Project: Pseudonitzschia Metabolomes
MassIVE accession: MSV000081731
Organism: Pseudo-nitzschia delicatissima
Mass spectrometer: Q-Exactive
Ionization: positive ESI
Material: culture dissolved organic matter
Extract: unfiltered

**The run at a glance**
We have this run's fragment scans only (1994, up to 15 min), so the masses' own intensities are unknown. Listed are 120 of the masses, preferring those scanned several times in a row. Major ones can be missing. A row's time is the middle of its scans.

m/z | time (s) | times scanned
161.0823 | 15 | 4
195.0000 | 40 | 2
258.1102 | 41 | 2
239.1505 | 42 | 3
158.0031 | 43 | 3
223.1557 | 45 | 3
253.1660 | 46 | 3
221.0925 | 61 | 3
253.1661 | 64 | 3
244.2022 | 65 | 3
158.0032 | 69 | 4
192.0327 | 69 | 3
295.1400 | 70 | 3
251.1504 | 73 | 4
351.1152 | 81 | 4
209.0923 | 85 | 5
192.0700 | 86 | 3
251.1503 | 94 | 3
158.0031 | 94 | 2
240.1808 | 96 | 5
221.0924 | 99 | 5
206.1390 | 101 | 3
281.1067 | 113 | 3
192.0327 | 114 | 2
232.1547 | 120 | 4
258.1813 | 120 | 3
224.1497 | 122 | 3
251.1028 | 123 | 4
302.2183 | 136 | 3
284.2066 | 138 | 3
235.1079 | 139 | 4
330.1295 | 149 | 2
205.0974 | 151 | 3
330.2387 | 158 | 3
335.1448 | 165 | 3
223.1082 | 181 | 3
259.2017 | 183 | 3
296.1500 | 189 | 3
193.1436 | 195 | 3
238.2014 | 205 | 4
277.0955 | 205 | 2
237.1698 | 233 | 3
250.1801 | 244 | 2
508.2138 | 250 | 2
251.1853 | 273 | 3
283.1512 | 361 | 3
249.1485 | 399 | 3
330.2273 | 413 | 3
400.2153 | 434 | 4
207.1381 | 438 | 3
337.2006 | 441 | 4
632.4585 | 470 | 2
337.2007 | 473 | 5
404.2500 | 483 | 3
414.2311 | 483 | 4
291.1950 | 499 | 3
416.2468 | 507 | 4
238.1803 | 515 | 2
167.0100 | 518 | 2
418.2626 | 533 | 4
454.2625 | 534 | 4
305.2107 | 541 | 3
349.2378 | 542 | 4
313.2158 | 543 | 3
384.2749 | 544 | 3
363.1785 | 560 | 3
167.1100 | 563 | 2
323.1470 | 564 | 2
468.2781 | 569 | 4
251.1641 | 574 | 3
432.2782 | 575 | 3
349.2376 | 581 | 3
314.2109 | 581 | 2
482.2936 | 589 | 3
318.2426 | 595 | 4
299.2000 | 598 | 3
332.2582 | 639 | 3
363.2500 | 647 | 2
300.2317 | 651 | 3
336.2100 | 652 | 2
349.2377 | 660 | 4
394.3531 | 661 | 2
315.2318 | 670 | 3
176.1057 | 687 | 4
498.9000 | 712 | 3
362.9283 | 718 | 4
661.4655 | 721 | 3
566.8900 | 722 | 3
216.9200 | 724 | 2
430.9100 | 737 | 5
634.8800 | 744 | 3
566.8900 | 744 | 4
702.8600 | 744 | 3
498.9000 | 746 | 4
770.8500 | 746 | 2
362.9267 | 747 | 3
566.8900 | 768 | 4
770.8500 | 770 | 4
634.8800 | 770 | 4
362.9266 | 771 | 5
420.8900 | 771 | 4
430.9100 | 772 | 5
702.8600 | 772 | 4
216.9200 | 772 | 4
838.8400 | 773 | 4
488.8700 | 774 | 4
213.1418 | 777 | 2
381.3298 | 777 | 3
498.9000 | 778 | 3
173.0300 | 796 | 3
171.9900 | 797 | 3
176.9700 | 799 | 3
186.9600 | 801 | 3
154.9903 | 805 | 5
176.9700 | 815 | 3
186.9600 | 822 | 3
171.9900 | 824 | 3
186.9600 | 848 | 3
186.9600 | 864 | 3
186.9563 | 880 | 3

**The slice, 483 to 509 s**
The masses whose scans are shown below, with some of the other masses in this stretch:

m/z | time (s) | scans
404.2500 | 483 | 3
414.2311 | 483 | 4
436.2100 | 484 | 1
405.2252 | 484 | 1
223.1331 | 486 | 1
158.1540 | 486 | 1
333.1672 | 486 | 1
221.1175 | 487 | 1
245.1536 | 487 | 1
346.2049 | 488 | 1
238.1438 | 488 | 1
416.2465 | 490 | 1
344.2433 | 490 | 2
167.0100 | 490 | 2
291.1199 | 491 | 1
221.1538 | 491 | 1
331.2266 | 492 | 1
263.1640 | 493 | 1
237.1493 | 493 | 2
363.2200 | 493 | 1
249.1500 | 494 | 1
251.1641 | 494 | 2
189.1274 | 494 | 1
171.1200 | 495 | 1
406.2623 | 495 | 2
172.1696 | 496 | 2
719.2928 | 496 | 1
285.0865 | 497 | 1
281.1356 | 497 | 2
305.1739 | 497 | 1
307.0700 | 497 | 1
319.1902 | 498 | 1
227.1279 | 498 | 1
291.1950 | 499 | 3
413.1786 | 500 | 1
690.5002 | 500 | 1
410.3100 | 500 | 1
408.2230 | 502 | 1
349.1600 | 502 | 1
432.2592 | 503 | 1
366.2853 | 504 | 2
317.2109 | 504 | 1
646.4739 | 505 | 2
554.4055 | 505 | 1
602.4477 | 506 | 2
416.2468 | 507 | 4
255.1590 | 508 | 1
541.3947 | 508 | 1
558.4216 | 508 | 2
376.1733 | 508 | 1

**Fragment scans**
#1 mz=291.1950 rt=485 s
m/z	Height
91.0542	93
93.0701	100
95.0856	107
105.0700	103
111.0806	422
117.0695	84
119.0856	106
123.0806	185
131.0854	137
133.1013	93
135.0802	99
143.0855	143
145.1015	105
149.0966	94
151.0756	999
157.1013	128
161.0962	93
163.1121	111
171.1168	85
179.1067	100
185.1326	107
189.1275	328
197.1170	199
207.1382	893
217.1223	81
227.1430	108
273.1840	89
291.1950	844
Composition C18H27O3+; not identified further. Estimated probability 0.99.
Annotated peaks: 91.0542 C7H7+; 93.0701 C7H9+; 95.0856 C7H11+; 105.0700 C8H9+; 111.0806 C7H11O+; 117.0695 C9H9+; 119.0856 C9H11+; 123.0806 C8H11O+; 131.0854 C10H11+; 133.1013 C10H13+; 135.0802 C9H11O+; 143.0855 C11H11+; 145.1015 C11H13+; 149.0966 C10H13O+; 151.0756 C9H11O2+; 157.1013 C12H13+; 161.0962 C11H13O+; 163.1121 C11H15O+; 171.1168 C13H15+; 179.1067 C11H15O2+; 185.1326 C14H17+; 189.1275 C13H17O+; 197.1170 C11H17O3+ (C7H10 lost); 207.1382 C13H19O2+ (C5H8O lost); 217.1223 C14H17O2+ (C4H10O lost); 227.1430 C16H19O+; 273.1840 C18H25O2+ (H2O lost); 291.1950 C18H27O3+ (precursor)

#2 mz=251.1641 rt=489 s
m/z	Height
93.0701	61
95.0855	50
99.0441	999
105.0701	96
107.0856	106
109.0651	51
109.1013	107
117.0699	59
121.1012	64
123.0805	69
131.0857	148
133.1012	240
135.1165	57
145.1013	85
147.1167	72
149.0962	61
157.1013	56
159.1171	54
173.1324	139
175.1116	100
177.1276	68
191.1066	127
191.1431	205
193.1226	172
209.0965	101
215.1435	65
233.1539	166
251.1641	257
C15H23O3+; most likely C15H22O3 as [M+H]+. No structure assigned. Estimated probability 0.86.
Annotated peaks: 93.0701 C7H9+; 95.0855 C7H11+; 99.0441 C5H7O2+; 105.0701 C8H9+; 107.0856 C8H11+; 109.0651 C7H9O+; 109.1013 C8H13+; 117.0699 C9H9+; 121.1012 C9H13+; 123.0805 C8H11O+; 131.0857 C10H11+; 133.1012 C10H13+; 135.1165 C10H15+; 145.1013 C11H13+; 147.1167 C11H15+; 149.0962 C10H13O+; 157.1013 C12H13+; 159.1171 C12H15+ (C3H8O3 lost); 173.1324 C13H17+ (C2H6O3 lost); 175.1116 C12H15O+ (C3H8O2 lost); 177.1276 C12H17O+ (C3H6O2 lost); 191.1066 C12H15O2+ (C3H8O lost); 191.1431 C13H19O+ (C2H4O2 lost); 193.1226 C12H17O2+ (C3H6O lost); 215.1435 C15H19O+ (2 H2O lost); 233.1539 C15H21O2+ (H2O lost); 251.1641 C15H23O3+ (precursor)

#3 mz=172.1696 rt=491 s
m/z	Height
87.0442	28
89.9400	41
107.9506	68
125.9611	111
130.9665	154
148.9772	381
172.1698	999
Composition C10H22NO+; not identified further. This scan alone may not settle the call.

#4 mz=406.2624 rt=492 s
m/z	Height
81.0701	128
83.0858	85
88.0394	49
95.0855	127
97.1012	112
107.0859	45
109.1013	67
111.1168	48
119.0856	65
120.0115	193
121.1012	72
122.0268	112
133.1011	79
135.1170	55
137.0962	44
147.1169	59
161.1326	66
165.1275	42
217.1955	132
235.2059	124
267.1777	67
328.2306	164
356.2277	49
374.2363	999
C20H40NO5S+; most likely C20H39NO5S as [M+H]+. No structure assigned. Estimated probability 0.97.
Annotated peaks: 81.0701 C6H9+; 83.0858 C6H11+; 88.0394 C3H6NO2+; 95.0855 C7H11+; 97.1012 C7H13+; 107.0859 C8H11+; 109.1013 C8H13+; 111.1168 C8H15+; 119.0856 C9H11+; 120.0115 C3H6NO2S+; 121.1012 C9H13+; 122.0268 C3H8NO2S+; 133.1011 C10H13+; 135.1170 C10H15+; 137.0962 C9H13O+; 147.1169 C11H15+; 161.1326 C12H17+; 165.1275 C11H17O+; 217.1955 C16H25+; 235.2059 C16H27O+; 328.2306 C18H34NO2S+ (C2H6O3 lost); 374.2363 C19H36NO4S+ (CH4O lost)

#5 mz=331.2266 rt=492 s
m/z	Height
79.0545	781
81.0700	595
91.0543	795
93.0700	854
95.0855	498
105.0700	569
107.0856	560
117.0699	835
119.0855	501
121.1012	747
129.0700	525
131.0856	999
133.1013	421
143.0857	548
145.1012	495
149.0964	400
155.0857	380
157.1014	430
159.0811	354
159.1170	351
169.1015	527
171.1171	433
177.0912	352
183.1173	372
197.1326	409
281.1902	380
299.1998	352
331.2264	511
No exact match. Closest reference: 9-hydroxy-1,4a-dimethyl-7-propan-2-yl-2,3,4,9,10,10a-hexahydrophenanthrene-1-carboxylic acid, CC(C)c1ccc2c(c1)C(O)CC1C(C)(C(=O)O)CCCC21C ([M+H]+ 317.2111), shifted by +14.0157 (+CH2). So [M+H]+ of C21H30O3. The formula is firmer than the structure.
Annotated peaks: 79.0545 C6H7+; 81.0700 C6H9+; 91.0543 C7H7+; 93.0700 C7H9+; 95.0855 C7H11+; 105.0700 C8H9+; 107.0856 C8H11+; 117.0699 C9H9+; 119.0855 C9H11+; 121.1012 C9H13+; 129.0700 C10H9+; 131.0856 C10H11+; 133.1013 C10H13+; 143.0857 C11H11+; 145.1012 C11H13+; 149.0964 C10H13O+; 155.0857 C12H11+; 157.1014 C12H13+; 159.0811 C11H11O+; 159.1170 C12H15+; 169.1015 C13H13+; 171.1171 C13H15+; 183.1173 C14H15+; 197.1326 C15H17+; 331.2264 C21H31O3+ (precursor)

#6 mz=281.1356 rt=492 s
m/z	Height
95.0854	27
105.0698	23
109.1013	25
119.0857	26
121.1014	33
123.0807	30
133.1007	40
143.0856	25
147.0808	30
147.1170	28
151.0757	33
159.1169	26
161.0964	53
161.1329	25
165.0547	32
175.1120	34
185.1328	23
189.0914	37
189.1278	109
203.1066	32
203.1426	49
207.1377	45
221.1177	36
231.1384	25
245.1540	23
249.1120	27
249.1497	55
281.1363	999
Best ion formula, uncertain: C13H22NaO5+. This ion alone may not settle the call. Estimated probability 0.85.
Annotated peaks: 95.0854 C7H11+; 105.0698 C8H9+; 109.1013 C8H13+; 119.0857 C9H11+; 121.1014 C9H13+; 123.0807 C8H11O+; 133.1007 C10H13+; 143.0856 C11H11+; 147.0808 C10H11O+; 147.1170 C11H15+; 151.0757 C9H11O2+; 159.1169 C12H15+; 161.0964 C11H13O+; 161.1329 C12H17+; 175.1120 C12H15O+; 189.0914 C12H13O2+; 189.1278 C13H17O+; 203.1066 C13H15O2+; 207.1377 C13H19O2+; 221.1177 C13H17O3+; 281.1363 C13H22NaO5+ (precursor)

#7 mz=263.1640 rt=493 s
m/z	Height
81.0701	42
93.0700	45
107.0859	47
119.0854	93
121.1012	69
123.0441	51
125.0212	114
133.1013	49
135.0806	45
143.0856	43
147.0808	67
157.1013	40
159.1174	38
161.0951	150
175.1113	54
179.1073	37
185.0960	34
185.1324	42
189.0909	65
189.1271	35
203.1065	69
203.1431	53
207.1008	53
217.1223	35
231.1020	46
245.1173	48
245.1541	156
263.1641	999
Composition C16H23O3+; not identified further. Estimated probability 1.00.
Annotated peaks: 81.0701 C6H9+; 93.0700 C7H9+; 107.0859 C8H11+; 119.0854 C9H11+; 121.1012 C9H13+; 123.0441 C7H7O2+; 133.1013 C10H13+; 135.0806 C9H11O+; 143.0856 C11H11+; 147.0808 C10H11O+; 157.1013 C12H13+; 159.1174 C12H15+; 175.1113 C12H15O+ (C4H8O2 lost); 179.1073 C11H15O2+ (C5H8O lost); 185.0960 C13H13O+; 185.1324 C14H17+ (C2H6O3 lost); 189.0909 C12H13O2+ (C4H10O lost); 189.1271 C13H17O+ (C3H6O2 lost); 203.1065 C13H15O2+ (C3H8O lost); 203.1431 C14H19O+ (C2H4O2 lost); 217.1223 C14H17O2+ (C2H6O lost); 245.1541 C16H21O2+ (H2O lost); 263.1641 C16H23O3+ (precursor)

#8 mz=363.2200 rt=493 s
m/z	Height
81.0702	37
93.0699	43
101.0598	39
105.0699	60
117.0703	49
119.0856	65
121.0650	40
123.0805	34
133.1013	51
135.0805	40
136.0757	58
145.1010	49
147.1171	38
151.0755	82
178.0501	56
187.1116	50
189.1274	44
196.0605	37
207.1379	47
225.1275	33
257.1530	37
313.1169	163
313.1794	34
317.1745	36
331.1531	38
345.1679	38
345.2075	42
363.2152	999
By mass alone: 147.1171 C11H15+, 145.1010 C11H13+, 136.0757 C8H10NO+, 135.0805 C9H11O+, 133.1013 C10H13+, 123.0805 C8H11O+, 121.0650 C8H9O+, 119.0856 C9H11+, 117.0703 C9H9+, 105.0699 C8H9+, 101.0598 C5H9O2+, 93.0699 C7H9+, 81.0702 C6H9+. Possible markers: 136.0757 (tyrosine immonium). Formula: undetermined. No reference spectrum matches.

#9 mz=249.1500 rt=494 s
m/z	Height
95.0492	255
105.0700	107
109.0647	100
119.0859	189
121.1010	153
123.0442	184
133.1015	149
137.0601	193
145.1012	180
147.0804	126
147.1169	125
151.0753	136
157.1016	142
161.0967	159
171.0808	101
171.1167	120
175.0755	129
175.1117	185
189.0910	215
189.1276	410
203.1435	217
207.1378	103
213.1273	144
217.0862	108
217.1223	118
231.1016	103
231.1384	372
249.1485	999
Composition C15H21O3+; not identified further. Estimated probability 1.00. Likely class: Prenol lipids.
Annotated peaks: 95.0492 C6H7O+; 105.0700 C8H9+; 109.0647 C7H9O+; 119.0859 C9H11+; 121.1010 C9H13+; 123.0442 C7H7O2+; 133.1015 C10H13+; 137.0601 C8H9O2+; 145.1012 C11H13+; 147.0804 C10H11O+; 147.1169 C11H15+; 151.0753 C9H11O2+ (C6H10O lost); 157.1016 C12H13+ (C3H8O3 lost); 161.0967 C11H13O+ (C4H8O2 lost); 171.0808 C12H11O+; 171.1167 C13H15+ (C2H6O3 lost); 175.0755 C11H11O2+ (C4H10O lost); 175.1117 C12H15O+ (C3H6O2 lost); 189.0910 C12H13O2+ (C3H8O lost); 189.1276 C13H17O+ (C2H4O2 lost); 203.1435 C14H19O+ (CH2O2 lost); 207.1378 C13H19O2+ (C2H2O lost); 213.1273 C15H17O+ (2 H2O lost); 217.1223 C14H17O2+ (CH4O lost); 231.1384 C15H19O2+ (H2O lost); 249.1485 C15H21O3+ (precursor)

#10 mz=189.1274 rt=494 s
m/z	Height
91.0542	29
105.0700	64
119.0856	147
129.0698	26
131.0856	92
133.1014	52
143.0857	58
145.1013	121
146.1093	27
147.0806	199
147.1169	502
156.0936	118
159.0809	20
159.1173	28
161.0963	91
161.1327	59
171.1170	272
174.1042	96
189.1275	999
Composition C13H17O+; not identified further. Estimated probability 1.00.
Annotated peaks: 91.0542 C7H7+ (C6H10O lost); 105.0700 C8H9+ (C5H8O lost); 119.0856 C9H11+ (C4H6O lost); 129.0698 C10H9+ (C3H8O lost); 131.0856 C10H11+ (C3H6O lost); 133.1014 C10H13+ (C3H4O lost); 143.0857 C11H11+ (C2H6O lost); 145.1013 C11H13+ (C2H4O lost); 147.0806 C10H11O+ (C3H6 lost); 147.1169 C11H15+ (C2H2O lost); 156.0936 C12H12+•; 159.0809 C11H11O+ (C2H6 lost); 159.1173 C12H15+ (CH2O lost); 161.0963 C11H13O+ (C2H4 lost); 161.1327 C12H17+ (CO lost); 171.1170 C13H15+ (H2O lost); 174.1042 C12H14O+•; 189.1275 C13H17O+ (precursor)

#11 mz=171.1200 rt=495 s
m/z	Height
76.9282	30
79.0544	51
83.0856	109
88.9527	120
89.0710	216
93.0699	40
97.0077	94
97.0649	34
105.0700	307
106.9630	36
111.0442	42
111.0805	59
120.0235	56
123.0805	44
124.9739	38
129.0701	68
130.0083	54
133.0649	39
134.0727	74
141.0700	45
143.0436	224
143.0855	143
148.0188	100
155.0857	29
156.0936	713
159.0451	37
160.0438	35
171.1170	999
By mass alone: 89.0710 C3H9N2O+, 83.0856 C6H11+. Formula: undetermined. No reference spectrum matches.

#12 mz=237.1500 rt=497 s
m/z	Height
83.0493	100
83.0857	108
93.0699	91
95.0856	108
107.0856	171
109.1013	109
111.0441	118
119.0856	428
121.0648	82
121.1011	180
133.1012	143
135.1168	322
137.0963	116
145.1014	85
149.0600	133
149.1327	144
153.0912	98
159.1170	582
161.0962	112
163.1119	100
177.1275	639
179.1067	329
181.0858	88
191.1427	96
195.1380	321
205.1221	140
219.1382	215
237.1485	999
C14H21O3+; most likely C14H20O3 as [M+H]+. No structure assigned. Estimated probability 0.76.
Annotated peaks: 83.0493 C5H7O+; 83.0857 C6H11+; 93.0699 C7H9+; 95.0856 C7H11+; 107.0856 C8H11+; 109.1013 C8H13+; 111.0441 C6H7O2+; 119.0856 C9H11+; 121.0648 C8H9O+; 121.1011 C9H13+; 133.1012 C10H13+; 135.1168 C10H15+; 137.0963 C9H13O+; 145.1014 C11H13+ (C3H8O3 lost); 149.0600 C9H9O2+ (C5H12O lost); 149.1327 C11H17+ (C3H4O3 lost); 153.0912 C9H13O2+ (C5H8O lost); 159.1170 C12H15+ (C2H6O3 lost); 161.0962 C11H13O+ (C3H8O2 lost); 163.1119 C11H15O+ (C3H6O2 lost); 177.1275 C12H17O+ (C2H4O2 lost); 179.1067 C11H15O2+ (C3H6O lost); 181.0858 C10H13O3+ (C4H8 lost); 191.1427 C13H19O+ (CH2O2 lost); 195.1380 C12H19O2+ (C2H2O lost); 205.1221 C13H17O2+ (CH4O lost); 219.1382 C14H19O2+ (H2O lost); 237.1485 C14H21O3+ (precursor)
Structure candidates for C14H20O3 [M+H]+, most likely first: 0.15 CC(=O)C=C(C)C12OOC(C=C1C)CC2(C)C; 0.06 CC(=O)C=C(C)C12OC1(C)C1OC1CC2(C)C; 0.79 other

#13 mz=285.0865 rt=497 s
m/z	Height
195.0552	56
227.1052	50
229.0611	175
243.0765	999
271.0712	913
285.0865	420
C15H13N2O4+; most likely C15H12N2O4 as [M+H]+. No structure assigned. Estimated probability 0.98.
Annotated peaks: 195.0552 C12H7N2O+ (C3H6O3 lost); 229.0611 C12H9N2O3+ (C3H4O lost); 243.0765 C13H11N2O3+ (C2H2O lost); 271.0712 C14H11N2O4+ (CH2 lost); 285.0865 C15H13N2O4+ (precursor)
Structure candidates for C15H12N2O4 [M+H]+, most likely first: 0.37 dimethyl 9H-pyrido[3,4-b]indole-1,3-dicarboxylate, COC(=O)c1cc2c([nH]c3ccccc32)c(C(=O)OC)n1; 0.09 methyl 4-acetyloxy-9H-pyrido[3,4-b]indole-1-carboxylate, COC(=O)c1ncc(OC(C)=O)c2c1[nH]c1ccccc12; 0.03 methyl 6-methoxy-1-oxo-4H-4,7-phenanthroline-3-carboxylate, COC(=O)c1cc(=O)c2c(cc(OC)c3ncccc32)[nH]1; 0.51 other

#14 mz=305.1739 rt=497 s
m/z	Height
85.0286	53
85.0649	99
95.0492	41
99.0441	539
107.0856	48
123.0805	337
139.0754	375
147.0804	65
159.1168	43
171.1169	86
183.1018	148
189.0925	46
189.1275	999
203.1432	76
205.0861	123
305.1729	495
Composition C18H25O4+; not identified further. Estimated probability 1.00.
Annotated peaks: 85.0286 C4H5O2+; 85.0649 C5H9O+; 95.0492 C6H7O+; 99.0441 C5H7O2+; 107.0856 C8H11+; 123.0805 C8H11O+; 139.0754 C8H11O2+; 147.0804 C10H11O+; 159.1168 C12H15+; 171.1169 C13H15+; 183.1018 C10H15O3+; 189.1275 C13H17O+; 203.1432 C14H19O+; 205.0861 C12H13O3+; 305.1729 C18H25O4+ (precursor)

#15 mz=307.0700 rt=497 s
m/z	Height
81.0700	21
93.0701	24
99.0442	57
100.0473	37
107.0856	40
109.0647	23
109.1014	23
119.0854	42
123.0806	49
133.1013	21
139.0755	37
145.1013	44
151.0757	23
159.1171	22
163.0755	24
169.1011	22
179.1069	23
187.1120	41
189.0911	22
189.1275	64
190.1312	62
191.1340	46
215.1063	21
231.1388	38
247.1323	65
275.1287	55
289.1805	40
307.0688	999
Composition C15H12N2NaO4+; not identified further. This ion alone may not settle the call.

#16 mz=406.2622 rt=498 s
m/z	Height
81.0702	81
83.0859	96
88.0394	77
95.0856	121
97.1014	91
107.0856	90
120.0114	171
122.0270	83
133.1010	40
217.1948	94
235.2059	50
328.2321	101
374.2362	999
C20H40NO5S+; most likely C20H39NO5S as [M+H]+. No structure assigned. Estimated probability 0.98.
Annotated peaks: 81.0702 C6H9+; 83.0859 C6H11+; 88.0394 C3H6NO2+; 95.0856 C7H11+; 97.1014 C7H13+; 107.0856 C8H11+; 120.0114 C3H6NO2S+; 122.0270 C3H8NO2S+; 133.1010 C10H13+; 217.1948 C16H25+; 235.2059 C16H27O+; 328.2321 C18H34NO2S+ (C2H6O3 lost); 374.2362 C19H36NO4S+ (CH4O lost)

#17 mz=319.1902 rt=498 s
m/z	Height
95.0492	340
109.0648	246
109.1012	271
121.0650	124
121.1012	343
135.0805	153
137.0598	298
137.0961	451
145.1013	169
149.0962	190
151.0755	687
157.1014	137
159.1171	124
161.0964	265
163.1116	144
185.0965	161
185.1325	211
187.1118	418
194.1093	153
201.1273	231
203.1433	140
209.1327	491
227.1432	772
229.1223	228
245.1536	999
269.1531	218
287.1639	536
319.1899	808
Composition C19H27O4+; not identified further. Estimated probability 0.99.
Annotated peaks: 95.0492 C6H7O+; 109.0648 C7H9O+; 109.1012 C8H13+; 121.0650 C8H9O+; 121.1012 C9H13+; 135.0805 C9H11O+; 137.0598 C8H9O2+; 137.0961 C9H13O+; 145.1013 C11H13+; 149.0962 C10H13O+; 151.0755 C9H11O2+; 157.1014 C12H13+; 159.1171 C12H15+; 161.0964 C11H13O+; 163.1116 C11H15O+; 185.0965 C13H13O+; 185.1325 C14H17+; 187.1118 C13H15O+; 201.1273 C14H17O+; 203.1433 C14H19O+; 209.1327 C16H17+; 227.1432 C16H19O+ (C3H8O3 lost); 229.1223 C15H17O2+ (C4H10O2 lost); 245.1536 C16H21O2+ (C3H6O2 lost); 269.1531 C18H21O2+; 287.1639 C18H23O3+ (CH4O lost); 319.1899 C19H27O4+ (precursor)

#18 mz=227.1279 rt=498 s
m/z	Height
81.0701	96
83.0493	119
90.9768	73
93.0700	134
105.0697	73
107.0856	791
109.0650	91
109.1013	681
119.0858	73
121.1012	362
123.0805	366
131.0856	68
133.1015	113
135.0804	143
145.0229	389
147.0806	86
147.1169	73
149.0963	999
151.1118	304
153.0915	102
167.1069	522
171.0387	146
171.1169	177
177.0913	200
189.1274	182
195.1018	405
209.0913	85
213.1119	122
C12H19O4+; most likely C12H18O4 as [M+H]+. No structure assigned. Estimated probability 0.91.
Annotated peaks: 81.0701 C6H9+; 83.0493 C5H7O+; 93.0700 C7H9+; 105.0697 C8H9+; 107.0856 C8H11+; 109.0650 C7H9O+; 109.1013 C8H13+; 119.0858 C9H11+; 121.1012 C9H13+; 123.0805 C8H11O+; 131.0856 C10H11+; 133.1015 C10H13+ (C2H6O4 lost); 135.0804 C9H11O+ (C3H8O3 lost); 147.0806 C10H11O+; 147.1169 C11H15+ (CH4O4 lost); 149.0963 C10H13O+ (C2H6O3 lost); 151.1118 C10H15O+ (C2H4O3 lost); 153.0915 C9H13O2+ (C3H6O2 lost); 167.1069 C10H15O2+ (C2H4O2 lost); 177.0913 C11H13O2+; 195.1018 C11H15O3+ (CH4O lost); 213.1119 C11H17O4+ (CH2 lost)

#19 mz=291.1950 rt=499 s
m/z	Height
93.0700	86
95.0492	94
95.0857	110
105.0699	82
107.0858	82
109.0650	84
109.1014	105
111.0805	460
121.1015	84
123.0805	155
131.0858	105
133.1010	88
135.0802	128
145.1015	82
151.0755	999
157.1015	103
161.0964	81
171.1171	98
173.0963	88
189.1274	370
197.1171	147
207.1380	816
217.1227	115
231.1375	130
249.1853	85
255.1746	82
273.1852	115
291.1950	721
Composition C18H27O3+; not identified further. Estimated probability 0.99.
Annotated peaks: 93.0700 C7H9+; 95.0492 C6H7O+; 95.0857 C7H11+; 105.0699 C8H9+; 107.0858 C8H11+; 109.0650 C7H9O+; 109.1014 C8H13+; 111.0805 C7H11O+; 121.1015 C9H13+; 123.0805 C8H11O+; 131.0858 C10H11+; 133.1010 C10H13+; 135.0802 C9H11O+; 145.1015 C11H13+; 151.0755 C9H11O2+; 157.1015 C12H13+; 161.0964 C11H13O+; 171.1171 C13H15+; 173.0963 C12H13O+; 189.1274 C13H17O+; 197.1171 C11H17O3+ (C7H10 lost); 207.1380 C13H19O2+ (C5H8O lost); 217.1227 C14H17O2+ (C4H10O lost); 231.1375 C15H19O2+ (C3H8O lost); 249.1853 C16H25O2+ (C2H2O lost); 255.1746 C18H23O+ (2 H2O lost); 273.1852 C18H25O2+ (H2O lost); 291.1950 C18H27O3+ (precursor)

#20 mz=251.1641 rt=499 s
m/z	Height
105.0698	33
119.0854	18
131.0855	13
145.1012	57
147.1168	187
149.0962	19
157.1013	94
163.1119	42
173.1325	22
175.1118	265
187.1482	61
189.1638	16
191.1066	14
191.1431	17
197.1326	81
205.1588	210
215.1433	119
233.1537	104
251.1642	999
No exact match. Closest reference: parthenolide, C=C1C(=O)OC2C1CCC(C)=CCCC1(C)OC21 ([M+H]+ 249.1485), shifted by +2.0157 (+H2). So [M+H]+ of C15H22O3. Treat the relationship as a lead only.
Annotated peaks: 105.0698 C8H9+; 119.0854 C9H11+; 131.0855 C10H11+; 145.1012 C11H13+; 147.1168 C11H15+; 149.0962 C10H13O+; 157.1013 C12H13+; 163.1119 C11H15O+ (C4H8O2 lost); 173.1325 C13H17+ (C2H6O3 lost); 175.1118 C12H15O+ (C3H8O2 lost); 187.1482 C14H19+ (CH2O2 + H2O lost); 189.1638 C14H21+ (CH2O3 lost); 191.1066 C12H15O2+ (C3H8O lost); 191.1431 C13H19O+ (C2H4O2 lost); 197.1326 C15H17+ (3 H2O lost); 205.1588 C14H21O+ (CH2O2 lost); 215.1433 C15H19O+ (2 H2O lost); 233.1537 C15H21O2+ (H2O lost); 251.1642 C15H23O3+ (precursor)

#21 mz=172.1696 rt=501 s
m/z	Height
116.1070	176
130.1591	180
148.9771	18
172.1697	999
C10H22NO+; most likely C10H21NO as [M+H]+. No structure assigned. Estimated probability 0.98. Likely class: Carboxylic acids and derivatives.
Annotated peaks: 116.1070 C6H14NO+ (C4H8 lost); 130.1591 C8H20N+ (C2H2O lost); 172.1697 C10H22NO+ (precursor)
Structure candidates for C10H21NO [M+H]+, most likely first: 0.17 N,N-Dibutylacetamide, CCCCN(CCCC)C(C)=O; 0.83 other

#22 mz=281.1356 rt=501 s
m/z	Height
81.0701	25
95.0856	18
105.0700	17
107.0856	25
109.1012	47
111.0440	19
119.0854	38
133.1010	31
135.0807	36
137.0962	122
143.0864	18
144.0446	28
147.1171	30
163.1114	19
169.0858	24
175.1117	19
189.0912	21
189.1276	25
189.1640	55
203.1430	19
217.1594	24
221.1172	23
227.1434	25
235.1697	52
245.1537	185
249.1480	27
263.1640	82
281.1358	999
Best ion formula, uncertain: C13H22NaO5+. This ion alone may not settle the call. Estimated probability 0.82.
Annotated peaks: 81.0701 C6H9+; 95.0856 C7H11+; 105.0700 C8H9+; 107.0856 C8H11+; 109.1012 C8H13+; 111.0440 C6H7O2+; 119.0854 C9H11+; 133.1010 C10H13+; 135.0807 C9H11O+; 137.0962 C9H13O+; 143.0864 C11H11+; 147.1171 C11H15+; 163.1114 C11H15O+; 169.0858 C9H13O3+; 175.1117 C12H15O+; 189.0912 C12H13O2+; 189.1276 C13H17O+; 221.1172 C13H17O3+; 281.1358 C13H22NaO5+ (precursor)

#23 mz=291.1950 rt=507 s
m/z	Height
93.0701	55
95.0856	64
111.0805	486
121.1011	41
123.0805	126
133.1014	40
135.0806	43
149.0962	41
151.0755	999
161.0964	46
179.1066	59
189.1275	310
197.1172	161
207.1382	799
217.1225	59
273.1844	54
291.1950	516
Composition C18H27O3+; not identified further. Estimated probability 0.99.
Annotated peaks: 93.0701 C7H9+; 95.0856 C7H11+; 111.0805 C7H11O+; 121.1011 C9H13+; 123.0805 C8H11O+; 133.1014 C10H13+; 135.0806 C9H11O+; 149.0962 C10H13O+; 151.0755 C9H11O2+; 161.0964 C11H13O+; 179.1066 C11H15O2+; 189.1275 C13H17O+; 197.1172 C11H17O3+ (C7H10 lost); 207.1382 C13H19O2+ (C5H8O lost); 217.1225 C14H17O2+ (C4H10O lost); 273.1844 C18H25O2+ (H2O lost); 291.1950 C18H27O3+ (precursor)

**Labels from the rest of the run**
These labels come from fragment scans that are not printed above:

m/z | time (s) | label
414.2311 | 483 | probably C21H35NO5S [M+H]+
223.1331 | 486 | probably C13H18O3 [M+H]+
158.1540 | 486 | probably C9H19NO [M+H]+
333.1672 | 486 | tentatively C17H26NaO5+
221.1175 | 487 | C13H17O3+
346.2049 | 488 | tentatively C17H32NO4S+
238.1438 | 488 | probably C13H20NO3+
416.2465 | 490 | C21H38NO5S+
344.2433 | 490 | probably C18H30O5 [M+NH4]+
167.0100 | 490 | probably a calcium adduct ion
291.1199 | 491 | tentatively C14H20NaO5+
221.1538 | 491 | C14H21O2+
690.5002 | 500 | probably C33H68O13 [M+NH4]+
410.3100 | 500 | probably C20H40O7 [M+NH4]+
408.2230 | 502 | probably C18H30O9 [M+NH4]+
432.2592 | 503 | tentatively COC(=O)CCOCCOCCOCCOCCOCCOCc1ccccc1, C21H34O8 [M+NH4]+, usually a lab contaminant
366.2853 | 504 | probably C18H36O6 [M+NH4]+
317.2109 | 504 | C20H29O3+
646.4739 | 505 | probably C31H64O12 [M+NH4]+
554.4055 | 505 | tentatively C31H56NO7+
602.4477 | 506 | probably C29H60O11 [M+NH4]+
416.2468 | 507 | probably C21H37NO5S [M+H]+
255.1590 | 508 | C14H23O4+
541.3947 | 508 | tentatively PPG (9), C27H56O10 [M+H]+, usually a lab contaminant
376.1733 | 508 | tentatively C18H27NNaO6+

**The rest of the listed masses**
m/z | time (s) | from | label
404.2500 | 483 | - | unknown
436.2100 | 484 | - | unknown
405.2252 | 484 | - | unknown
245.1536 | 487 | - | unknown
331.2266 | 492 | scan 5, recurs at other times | probably C21H30O3 [M+H]+ (perhaps background, or a peak's tail)
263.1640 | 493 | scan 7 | C16H23O3+
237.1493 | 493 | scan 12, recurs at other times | probably C14H20O3 [M+H]+ (perhaps background, or a peak's tail)
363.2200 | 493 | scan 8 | unknown
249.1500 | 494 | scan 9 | C15H21O3+
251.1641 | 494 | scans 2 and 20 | probably C15H22O3 [M+H]+
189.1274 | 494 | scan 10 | C13H17O+
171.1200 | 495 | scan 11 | unknown
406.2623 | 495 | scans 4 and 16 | probably C20H39NO5S [M+H]+
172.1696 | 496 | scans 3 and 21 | probably C10H21NO [M+H]+
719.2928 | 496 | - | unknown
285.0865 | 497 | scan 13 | probably C15H12N2O4 [M+H]+
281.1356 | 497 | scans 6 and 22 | tentatively C13H22NaO5+
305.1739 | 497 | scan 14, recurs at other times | C18H25O4+ (perhaps background, or a peak's tail)
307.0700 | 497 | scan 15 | probably C15H12N2NaO4+
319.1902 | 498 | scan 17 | C19H27O4+
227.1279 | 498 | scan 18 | probably C12H18O4 [M+H]+
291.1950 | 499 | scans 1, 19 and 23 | C18H27O3+
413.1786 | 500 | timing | probably [M+Na]+ of the molecule that gives 408.2230 (C18H30O9)
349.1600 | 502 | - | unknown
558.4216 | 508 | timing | probably [M+NH4]+ of the molecule that gives 541.3947 (tentatively PPG (9)), usually a lab contaminant

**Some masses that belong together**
- At 502 s, 2 masses probably come from one molecule, C18H30O9: 408.2230 [M+NH4]+ and 413.1786 [M+Na]+.
- At 508 s, 2 masses probably come from one molecule, tentatively PPG (9) (C27H56O10), usually a lab contaminant: 541.3947 [M+H]+ and 558.4216 [M+NH4]+.